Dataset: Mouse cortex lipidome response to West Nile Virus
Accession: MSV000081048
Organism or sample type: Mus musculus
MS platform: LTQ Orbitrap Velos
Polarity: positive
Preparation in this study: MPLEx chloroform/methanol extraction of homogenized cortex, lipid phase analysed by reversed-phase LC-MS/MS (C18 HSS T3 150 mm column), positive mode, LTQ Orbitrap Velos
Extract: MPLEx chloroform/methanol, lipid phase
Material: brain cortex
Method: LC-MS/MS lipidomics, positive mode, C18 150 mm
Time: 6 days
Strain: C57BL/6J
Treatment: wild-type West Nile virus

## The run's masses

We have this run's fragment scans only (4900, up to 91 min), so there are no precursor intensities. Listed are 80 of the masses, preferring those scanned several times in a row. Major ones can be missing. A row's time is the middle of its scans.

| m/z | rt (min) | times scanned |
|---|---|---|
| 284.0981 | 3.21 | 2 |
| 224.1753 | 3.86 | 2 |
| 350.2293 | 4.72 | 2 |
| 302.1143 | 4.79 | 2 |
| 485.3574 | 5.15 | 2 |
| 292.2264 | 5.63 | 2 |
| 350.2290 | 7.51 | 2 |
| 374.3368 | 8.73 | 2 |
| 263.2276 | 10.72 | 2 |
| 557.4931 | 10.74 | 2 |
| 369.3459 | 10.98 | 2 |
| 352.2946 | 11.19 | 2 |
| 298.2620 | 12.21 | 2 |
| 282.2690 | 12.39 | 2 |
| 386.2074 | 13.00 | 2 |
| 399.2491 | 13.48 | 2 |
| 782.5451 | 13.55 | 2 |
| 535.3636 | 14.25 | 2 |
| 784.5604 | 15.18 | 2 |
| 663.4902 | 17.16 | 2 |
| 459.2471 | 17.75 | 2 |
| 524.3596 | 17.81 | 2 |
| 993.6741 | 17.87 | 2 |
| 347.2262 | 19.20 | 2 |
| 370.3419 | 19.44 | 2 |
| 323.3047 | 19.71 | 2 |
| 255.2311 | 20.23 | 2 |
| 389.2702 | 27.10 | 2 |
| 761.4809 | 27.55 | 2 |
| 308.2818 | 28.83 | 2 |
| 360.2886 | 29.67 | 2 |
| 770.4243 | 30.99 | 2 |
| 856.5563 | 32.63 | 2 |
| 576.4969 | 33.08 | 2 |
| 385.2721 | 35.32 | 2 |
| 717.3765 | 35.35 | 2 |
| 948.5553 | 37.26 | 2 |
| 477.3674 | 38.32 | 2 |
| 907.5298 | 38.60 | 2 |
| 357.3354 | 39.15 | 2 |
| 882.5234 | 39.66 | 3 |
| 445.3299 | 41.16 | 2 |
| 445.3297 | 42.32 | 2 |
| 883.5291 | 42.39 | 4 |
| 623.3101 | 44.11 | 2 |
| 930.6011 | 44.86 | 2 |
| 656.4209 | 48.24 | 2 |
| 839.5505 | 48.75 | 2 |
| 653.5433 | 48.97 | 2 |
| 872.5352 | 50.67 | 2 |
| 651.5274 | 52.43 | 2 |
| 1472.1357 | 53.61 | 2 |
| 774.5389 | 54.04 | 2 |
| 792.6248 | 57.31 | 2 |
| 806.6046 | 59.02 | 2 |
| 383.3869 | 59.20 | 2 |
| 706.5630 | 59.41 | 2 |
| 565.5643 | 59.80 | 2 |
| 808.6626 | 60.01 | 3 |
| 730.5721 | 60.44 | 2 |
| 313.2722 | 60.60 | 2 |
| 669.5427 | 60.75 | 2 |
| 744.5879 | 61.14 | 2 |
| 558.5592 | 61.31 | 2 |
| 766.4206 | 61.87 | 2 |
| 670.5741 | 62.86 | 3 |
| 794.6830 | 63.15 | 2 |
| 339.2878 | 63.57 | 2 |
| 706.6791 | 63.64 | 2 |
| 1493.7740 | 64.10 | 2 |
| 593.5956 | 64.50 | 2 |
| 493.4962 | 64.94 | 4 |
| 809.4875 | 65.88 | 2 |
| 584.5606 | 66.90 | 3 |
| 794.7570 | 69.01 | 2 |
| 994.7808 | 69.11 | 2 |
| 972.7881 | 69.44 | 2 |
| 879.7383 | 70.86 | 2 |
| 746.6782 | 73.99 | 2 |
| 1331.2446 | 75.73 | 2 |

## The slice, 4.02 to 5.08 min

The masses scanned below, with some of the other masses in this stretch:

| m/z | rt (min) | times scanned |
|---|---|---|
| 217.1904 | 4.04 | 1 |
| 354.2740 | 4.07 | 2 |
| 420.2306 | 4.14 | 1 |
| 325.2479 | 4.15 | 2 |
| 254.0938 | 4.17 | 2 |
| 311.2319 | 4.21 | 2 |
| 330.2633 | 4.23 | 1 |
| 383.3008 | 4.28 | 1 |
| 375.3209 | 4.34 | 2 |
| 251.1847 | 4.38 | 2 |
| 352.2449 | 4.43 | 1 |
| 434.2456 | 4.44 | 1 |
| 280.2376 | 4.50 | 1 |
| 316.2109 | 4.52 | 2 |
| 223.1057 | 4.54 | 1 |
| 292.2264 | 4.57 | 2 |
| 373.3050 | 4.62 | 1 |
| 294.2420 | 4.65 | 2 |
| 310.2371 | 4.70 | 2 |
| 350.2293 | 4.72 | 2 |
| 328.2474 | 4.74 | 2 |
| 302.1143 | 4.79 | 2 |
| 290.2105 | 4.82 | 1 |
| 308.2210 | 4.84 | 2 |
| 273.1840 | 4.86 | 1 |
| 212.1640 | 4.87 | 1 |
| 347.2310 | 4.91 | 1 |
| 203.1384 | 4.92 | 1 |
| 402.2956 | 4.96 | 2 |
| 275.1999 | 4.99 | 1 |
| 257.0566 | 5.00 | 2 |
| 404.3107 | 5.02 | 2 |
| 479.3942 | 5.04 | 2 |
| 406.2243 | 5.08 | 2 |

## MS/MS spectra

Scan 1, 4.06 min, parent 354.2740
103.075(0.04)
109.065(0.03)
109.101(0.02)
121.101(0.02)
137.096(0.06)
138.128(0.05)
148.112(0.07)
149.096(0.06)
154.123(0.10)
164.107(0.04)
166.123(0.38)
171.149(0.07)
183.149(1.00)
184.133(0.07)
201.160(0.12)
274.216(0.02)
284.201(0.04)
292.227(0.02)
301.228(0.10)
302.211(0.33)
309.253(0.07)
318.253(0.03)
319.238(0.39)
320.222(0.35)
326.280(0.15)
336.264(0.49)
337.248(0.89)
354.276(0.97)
C19H36N3O3+; most likely C19H35N3O3 as [M+H]+. No structure assigned. Estimated probability 0.86.
Peak formulas, by exact mass: 103.075 = C5H11O2+; 137.096 = C9H13O+; 138.128 = C9H16N+; 148.112 = C10H14N+; 149.096 = C10H13O+; 154.123 = C9H16NO+; 166.123 = C10H16NO+ (loss of C9H20N2O2); 171.149 = C9H19N2O+ (loss of C10H17NO2); 183.149 = C10H19N2O+ (loss of C9H17NO2); 184.133 = C10H18NO2+ (loss of C9H18N2O); 201.160 = C10H21N2O2+ (loss of C9H15NO); 301.228 = C19H29N2O+ (loss of 2 H2O + NH3); 309.253 = C18H33N2O2+ (loss of CH3NO); 319.238 = C19H31N2O2+ (loss of H2O + NH3); 326.280 = C18H36N3O2+ (loss of CO); 336.264 = C19H34N3O2+ (loss of H2O); 337.248 = C19H33N2O3+ (loss of NH3); 354.276 = precursor

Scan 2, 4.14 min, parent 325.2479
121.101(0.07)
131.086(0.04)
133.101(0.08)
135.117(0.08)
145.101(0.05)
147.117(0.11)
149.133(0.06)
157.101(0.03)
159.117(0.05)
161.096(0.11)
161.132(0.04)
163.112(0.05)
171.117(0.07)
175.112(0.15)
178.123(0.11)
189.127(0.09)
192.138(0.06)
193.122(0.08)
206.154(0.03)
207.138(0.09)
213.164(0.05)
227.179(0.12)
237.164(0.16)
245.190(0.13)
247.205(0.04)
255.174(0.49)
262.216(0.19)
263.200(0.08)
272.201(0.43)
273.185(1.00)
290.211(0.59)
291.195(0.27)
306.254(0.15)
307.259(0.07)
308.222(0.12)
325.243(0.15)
Tentative composition C18H33N2O3+. The call may need more than this one scan.

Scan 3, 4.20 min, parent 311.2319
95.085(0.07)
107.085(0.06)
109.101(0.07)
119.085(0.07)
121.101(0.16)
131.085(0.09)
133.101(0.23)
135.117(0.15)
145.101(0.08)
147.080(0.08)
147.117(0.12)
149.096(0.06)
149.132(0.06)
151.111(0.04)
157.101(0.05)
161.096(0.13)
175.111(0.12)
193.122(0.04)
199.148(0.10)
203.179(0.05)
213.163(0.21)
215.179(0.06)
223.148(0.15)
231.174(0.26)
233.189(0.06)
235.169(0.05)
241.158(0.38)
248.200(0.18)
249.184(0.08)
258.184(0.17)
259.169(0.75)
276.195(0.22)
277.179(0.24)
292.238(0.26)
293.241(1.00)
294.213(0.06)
Losses from the precursor: H2O + NH3 to 276.195. Low-mass fragments fit 149.132 C11H17+, 149.096 C10H13O+, 147.117 C11H15+, 135.117 C10H15+, 133.101 C10H13+, 121.101 C9H13+, 119.085 C9H11+, 109.101 C8H13+, 107.085 C8H11+, 95.085 C7H11+.

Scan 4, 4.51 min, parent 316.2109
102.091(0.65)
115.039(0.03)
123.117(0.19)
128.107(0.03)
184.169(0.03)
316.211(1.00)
C16H30NO5+; most likely C16H29NO5 as [M+H]+. No structure assigned. Estimated probability 0.90.
Ranked candidates for C16H29NO5 [M+H]+: COC(=O)CCC(=O)OCCN1C(C)(C)CC(O)CC1(C)C, p=0.11; CC1(C)CC(OC(=O)CCCC(=O)O)CC(C)(C)N1CCO (in silico), p=0.03; COC(=O)CCC(=O)OC1CC(C)(C)N(CCO)C(C)(C)C1 (in silico), p=0.03; none of these, p=0.83
Peak formulas, by exact mass: 102.091 = C5H12NO+; 115.039 = C5H7O3+; 123.117 = C9H15+ (loss of C7H15NO5); 128.107 = C7H14NO+ (loss of C9H16O4); 184.169 = C11H22NO+ (loss of C5H8O4); 316.211 = precursor

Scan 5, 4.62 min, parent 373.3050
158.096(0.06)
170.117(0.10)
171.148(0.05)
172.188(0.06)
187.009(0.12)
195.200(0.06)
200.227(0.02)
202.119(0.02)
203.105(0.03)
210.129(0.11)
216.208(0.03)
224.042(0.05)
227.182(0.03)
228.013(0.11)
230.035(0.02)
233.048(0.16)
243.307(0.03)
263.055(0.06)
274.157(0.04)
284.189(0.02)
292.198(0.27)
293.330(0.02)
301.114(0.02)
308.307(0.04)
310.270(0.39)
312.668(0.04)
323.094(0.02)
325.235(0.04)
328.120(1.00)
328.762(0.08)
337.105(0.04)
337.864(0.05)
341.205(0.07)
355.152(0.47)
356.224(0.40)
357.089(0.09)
Low-mass fragments fit 170.117 C9H16NO2+, 158.096 C11H12N+.

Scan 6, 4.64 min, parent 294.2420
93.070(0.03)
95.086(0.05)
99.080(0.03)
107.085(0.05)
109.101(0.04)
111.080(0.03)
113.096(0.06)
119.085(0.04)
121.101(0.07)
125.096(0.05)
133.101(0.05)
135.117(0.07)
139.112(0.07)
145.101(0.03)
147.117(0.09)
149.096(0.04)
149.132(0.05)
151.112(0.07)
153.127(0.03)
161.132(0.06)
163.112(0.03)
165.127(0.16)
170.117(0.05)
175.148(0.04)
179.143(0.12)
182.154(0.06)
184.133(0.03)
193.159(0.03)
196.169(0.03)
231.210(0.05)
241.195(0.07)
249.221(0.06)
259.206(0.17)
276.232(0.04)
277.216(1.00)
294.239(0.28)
Composition C18H32NO2+; not identified further. Estimated probability 1.00.
Peak formulas, by exact mass: 95.086 = C7H11+ (loss of C11H21NO2); 107.085 = C8H11+ (loss of C10H21NO2); 113.096 = C7H13O+ (loss of C11H19NO); 121.101 = C9H13+ (loss of C9H19NO2); 125.096 = C8H13O+ (loss of C10H19NO); 133.101 = C10H13+ (loss of C8H19NO2); 135.117 = C10H15+ (loss of C8H17NO2); 139.112 = C9H15O+ (loss of C9H17NO); 147.117 = C11H15+ (loss of C7H17NO2); 149.132 = C11H17+ (loss of C7H15NO2); 151.112 = C10H15O+ (loss of C8H17NO); 161.132 = C12H17+ (loss of C6H15NO2); 165.127 = C11H17O+ (loss of C7H15NO); 170.117 = C9H16NO2+ (loss of C9H16); 175.148 = C13H19+ (loss of C5H13NO2); 179.143 = C12H19O+ (loss of C6H13NO); 182.154 = C11H20NO+ (loss of C7H12O); 231.210 = C17H27+ (loss of CH5NO2); 241.195 = C18H25+ (loss of 2 H2O + NH3); 249.221 = C17H29O+ (loss of CH3NO); 259.206 = C18H27O+ (loss of H2O + NH3); 277.216 = C18H29O2+ (loss of NH3); 294.239 = precursor

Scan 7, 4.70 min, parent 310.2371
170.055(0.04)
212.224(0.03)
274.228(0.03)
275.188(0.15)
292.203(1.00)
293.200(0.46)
Tentative composition C18H32NO3+. This ion alone may not settle the call. Estimated probability 0.65.
Peak formulas, by exact mass: 292.203 = C18H28O3+•

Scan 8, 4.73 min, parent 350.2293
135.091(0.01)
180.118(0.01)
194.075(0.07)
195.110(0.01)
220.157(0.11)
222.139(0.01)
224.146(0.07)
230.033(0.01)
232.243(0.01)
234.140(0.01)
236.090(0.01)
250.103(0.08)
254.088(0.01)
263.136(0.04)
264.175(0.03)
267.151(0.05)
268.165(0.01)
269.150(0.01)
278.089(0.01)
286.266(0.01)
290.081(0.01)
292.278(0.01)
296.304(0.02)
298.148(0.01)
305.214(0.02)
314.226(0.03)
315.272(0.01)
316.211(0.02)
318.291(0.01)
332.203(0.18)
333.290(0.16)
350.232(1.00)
Composition C18H33NNaO4+; not identified further. This ion alone may not settle the call.

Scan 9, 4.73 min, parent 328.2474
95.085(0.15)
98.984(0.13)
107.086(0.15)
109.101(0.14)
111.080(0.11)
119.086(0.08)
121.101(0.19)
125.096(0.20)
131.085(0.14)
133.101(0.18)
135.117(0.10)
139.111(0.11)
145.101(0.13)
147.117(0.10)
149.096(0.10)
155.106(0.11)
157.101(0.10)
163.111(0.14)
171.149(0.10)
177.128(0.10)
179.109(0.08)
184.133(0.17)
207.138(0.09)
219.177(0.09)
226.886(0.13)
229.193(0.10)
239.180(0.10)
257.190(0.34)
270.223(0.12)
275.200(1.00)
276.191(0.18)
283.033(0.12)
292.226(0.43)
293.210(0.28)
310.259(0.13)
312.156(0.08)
Tentative formulas, best first: C18H34NO4+, score 0.72. Under C18H34NO4+: fragments: 293.210 C18H29O3+, 292.226 C18H30NO2+, 275.200 C18H27O2+, 257.190 C18H25O+, 239.180 C18H23+, 184.133 C10H18NO2+, 177.128 C12H17O+, 163.111 C11H15O+, 157.101 C12H13+, 155.106 C9H15O2+, 149.096 C10H13O+, 147.117 C11H15+, 145.101 C11H13+, 139.111 C9H15O+, 135.117 C10H15+, 133.101 C10H13+, 131.085 C10H11+, 125.096 C8H13O+, 121.101 C9H13+, 119.086 C9H11+, 111.080 C7H11O+, 109.101 C8H13+, 107.086 C8H11+, 95.085 C7H11+. Losses from the precursor: 2 H2O to 292.226.

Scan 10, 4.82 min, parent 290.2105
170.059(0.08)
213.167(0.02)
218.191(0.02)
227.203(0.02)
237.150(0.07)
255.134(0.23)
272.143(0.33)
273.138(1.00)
Composition C18H28NO2+; not identified further. This ion alone may not settle the call. Much of the strong signal is not assigned to this ion.

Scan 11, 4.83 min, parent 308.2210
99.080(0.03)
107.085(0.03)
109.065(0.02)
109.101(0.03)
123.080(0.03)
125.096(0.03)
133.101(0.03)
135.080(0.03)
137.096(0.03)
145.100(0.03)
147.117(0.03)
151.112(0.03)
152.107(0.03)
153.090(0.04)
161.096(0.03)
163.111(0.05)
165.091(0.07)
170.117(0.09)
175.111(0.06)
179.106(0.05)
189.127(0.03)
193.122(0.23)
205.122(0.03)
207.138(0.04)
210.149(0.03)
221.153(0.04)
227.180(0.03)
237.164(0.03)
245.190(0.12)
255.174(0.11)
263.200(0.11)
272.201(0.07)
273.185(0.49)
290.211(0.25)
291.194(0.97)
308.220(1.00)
Composition C18H30NO3+; not identified further. Estimated probability 0.96.
Peak formulas, by exact mass: 163.111 = C11H15O+ (loss of C7H15NO2); 165.091 = C10H13O2+ (loss of C8H17NO); 170.117 = C9H16NO2+ (loss of C9H14O); 175.111 = C12H15O+ (loss of C6H15NO2); 179.106 = C11H15O2+ (loss of C7H15NO); 193.122 = C12H17O2+ (loss of C6H13NO); 207.138 = C13H19O2+ (loss of C5H11NO); 221.153 = C14H21O2+ (loss of C4H9NO); 245.190 = C17H25O+ (loss of CH5NO2); 255.174 = C18H23O+ (loss of 2 H2O + NH3); 263.200 = C17H27O2+ (loss of CH3NO); 272.201 = C18H26NO+ (loss of 2 H2O); 273.185 = C18H25O2+ (loss of H2O + NH3); 290.211 = C18H28NO2+ (loss of H2O); 291.194 = C18H27O3+ (loss of NH3); 308.220 = precursor

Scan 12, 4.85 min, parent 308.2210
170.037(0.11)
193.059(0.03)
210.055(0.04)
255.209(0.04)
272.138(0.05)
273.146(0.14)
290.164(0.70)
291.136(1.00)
Tentative composition C18H30NO3+. This scan alone may not settle the call. Much of the strong signal is not assigned to this ion.

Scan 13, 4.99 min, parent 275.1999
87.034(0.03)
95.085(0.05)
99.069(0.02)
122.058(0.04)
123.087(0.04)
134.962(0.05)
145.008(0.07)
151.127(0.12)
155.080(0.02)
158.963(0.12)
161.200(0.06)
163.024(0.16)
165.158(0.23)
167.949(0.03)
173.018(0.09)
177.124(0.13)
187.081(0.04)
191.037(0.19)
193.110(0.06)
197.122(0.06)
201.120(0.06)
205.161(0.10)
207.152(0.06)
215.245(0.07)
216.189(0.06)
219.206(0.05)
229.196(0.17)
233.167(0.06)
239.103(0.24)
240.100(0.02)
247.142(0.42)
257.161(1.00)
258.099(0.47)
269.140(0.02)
Losses from the precursor: CH2O2 to 229.196. Low-mass fragments fit 95.085 C7H11+.

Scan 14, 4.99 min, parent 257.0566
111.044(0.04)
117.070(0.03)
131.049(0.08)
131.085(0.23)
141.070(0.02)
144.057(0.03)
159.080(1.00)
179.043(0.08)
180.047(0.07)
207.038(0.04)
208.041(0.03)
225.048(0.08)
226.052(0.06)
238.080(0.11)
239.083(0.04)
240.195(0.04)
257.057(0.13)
Tentative formulas, best first: C12H14ClO4+, score 0.38; C11H14O5P+, score 0.37. Losses from the precursor: H3PO4 to 159.080. Low-mass fragments fit 131.085 C10H11+.

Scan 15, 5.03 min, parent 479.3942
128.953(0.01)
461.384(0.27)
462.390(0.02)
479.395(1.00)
Composition C27H51N4O3+; not identified further. Estimated probability 0.92.
Ranked candidates for C27H50N4O3 [M+H]+: CC(C)C(C1CC(N2CCC(CN3CCC(O)CC3)CC2)=NO1)C(CCCNC=O)C(C)(C)C, p=0.24; CC12CCC(O)CC1CCC1C2CCC2(C)C(CCCNOCCCCN=C(N)N)CCC12O, p=0.04; none of these, p=0.72
Peak formulas, by exact mass: 461.384 = C27H49N4O2+ (loss of H2O); 479.395 = precursor

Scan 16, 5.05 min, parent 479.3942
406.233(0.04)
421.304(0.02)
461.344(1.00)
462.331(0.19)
Tentative composition C27H51N4O3+. This scan alone may not settle the call.

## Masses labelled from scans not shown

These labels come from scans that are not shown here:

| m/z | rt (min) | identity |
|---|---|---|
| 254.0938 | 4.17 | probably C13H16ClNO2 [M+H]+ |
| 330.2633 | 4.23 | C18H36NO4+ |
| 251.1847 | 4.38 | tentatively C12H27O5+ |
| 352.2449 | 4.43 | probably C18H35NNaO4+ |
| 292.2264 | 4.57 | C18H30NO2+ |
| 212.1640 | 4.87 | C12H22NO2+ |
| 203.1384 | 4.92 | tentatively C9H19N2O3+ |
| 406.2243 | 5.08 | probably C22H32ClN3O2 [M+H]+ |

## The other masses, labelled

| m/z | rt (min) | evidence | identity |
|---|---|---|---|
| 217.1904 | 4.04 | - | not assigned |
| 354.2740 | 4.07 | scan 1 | probably C19H35N3O3 [M+H]+ |
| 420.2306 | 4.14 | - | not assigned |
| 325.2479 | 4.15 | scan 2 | tentatively C18H33N2O3+ |
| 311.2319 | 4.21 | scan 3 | not assigned |
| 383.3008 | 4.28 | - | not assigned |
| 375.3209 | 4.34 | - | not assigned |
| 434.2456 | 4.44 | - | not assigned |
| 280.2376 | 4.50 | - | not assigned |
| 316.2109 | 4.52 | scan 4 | probably C16H29NO5 [M+H]+ |
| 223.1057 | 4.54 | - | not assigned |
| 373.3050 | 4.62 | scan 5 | not assigned |
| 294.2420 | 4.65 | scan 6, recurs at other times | C18H32NO2+ (perhaps background, or a peak's tail) |
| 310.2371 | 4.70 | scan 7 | tentatively C18H32NO3+ |
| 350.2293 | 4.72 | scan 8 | probably C18H33NNaO4+ |
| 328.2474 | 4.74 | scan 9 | not assigned |
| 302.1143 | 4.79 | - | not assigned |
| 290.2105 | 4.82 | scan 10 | probably C18H28NO2+ (the spectrum may be mixed) |
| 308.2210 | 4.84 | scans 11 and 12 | C18H30NO3+ |
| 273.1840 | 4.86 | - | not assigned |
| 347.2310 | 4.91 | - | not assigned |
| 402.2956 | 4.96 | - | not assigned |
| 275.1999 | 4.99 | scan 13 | not assigned |
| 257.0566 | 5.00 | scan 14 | not assigned |
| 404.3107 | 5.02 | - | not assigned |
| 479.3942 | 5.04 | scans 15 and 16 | C27H51N4O3+ |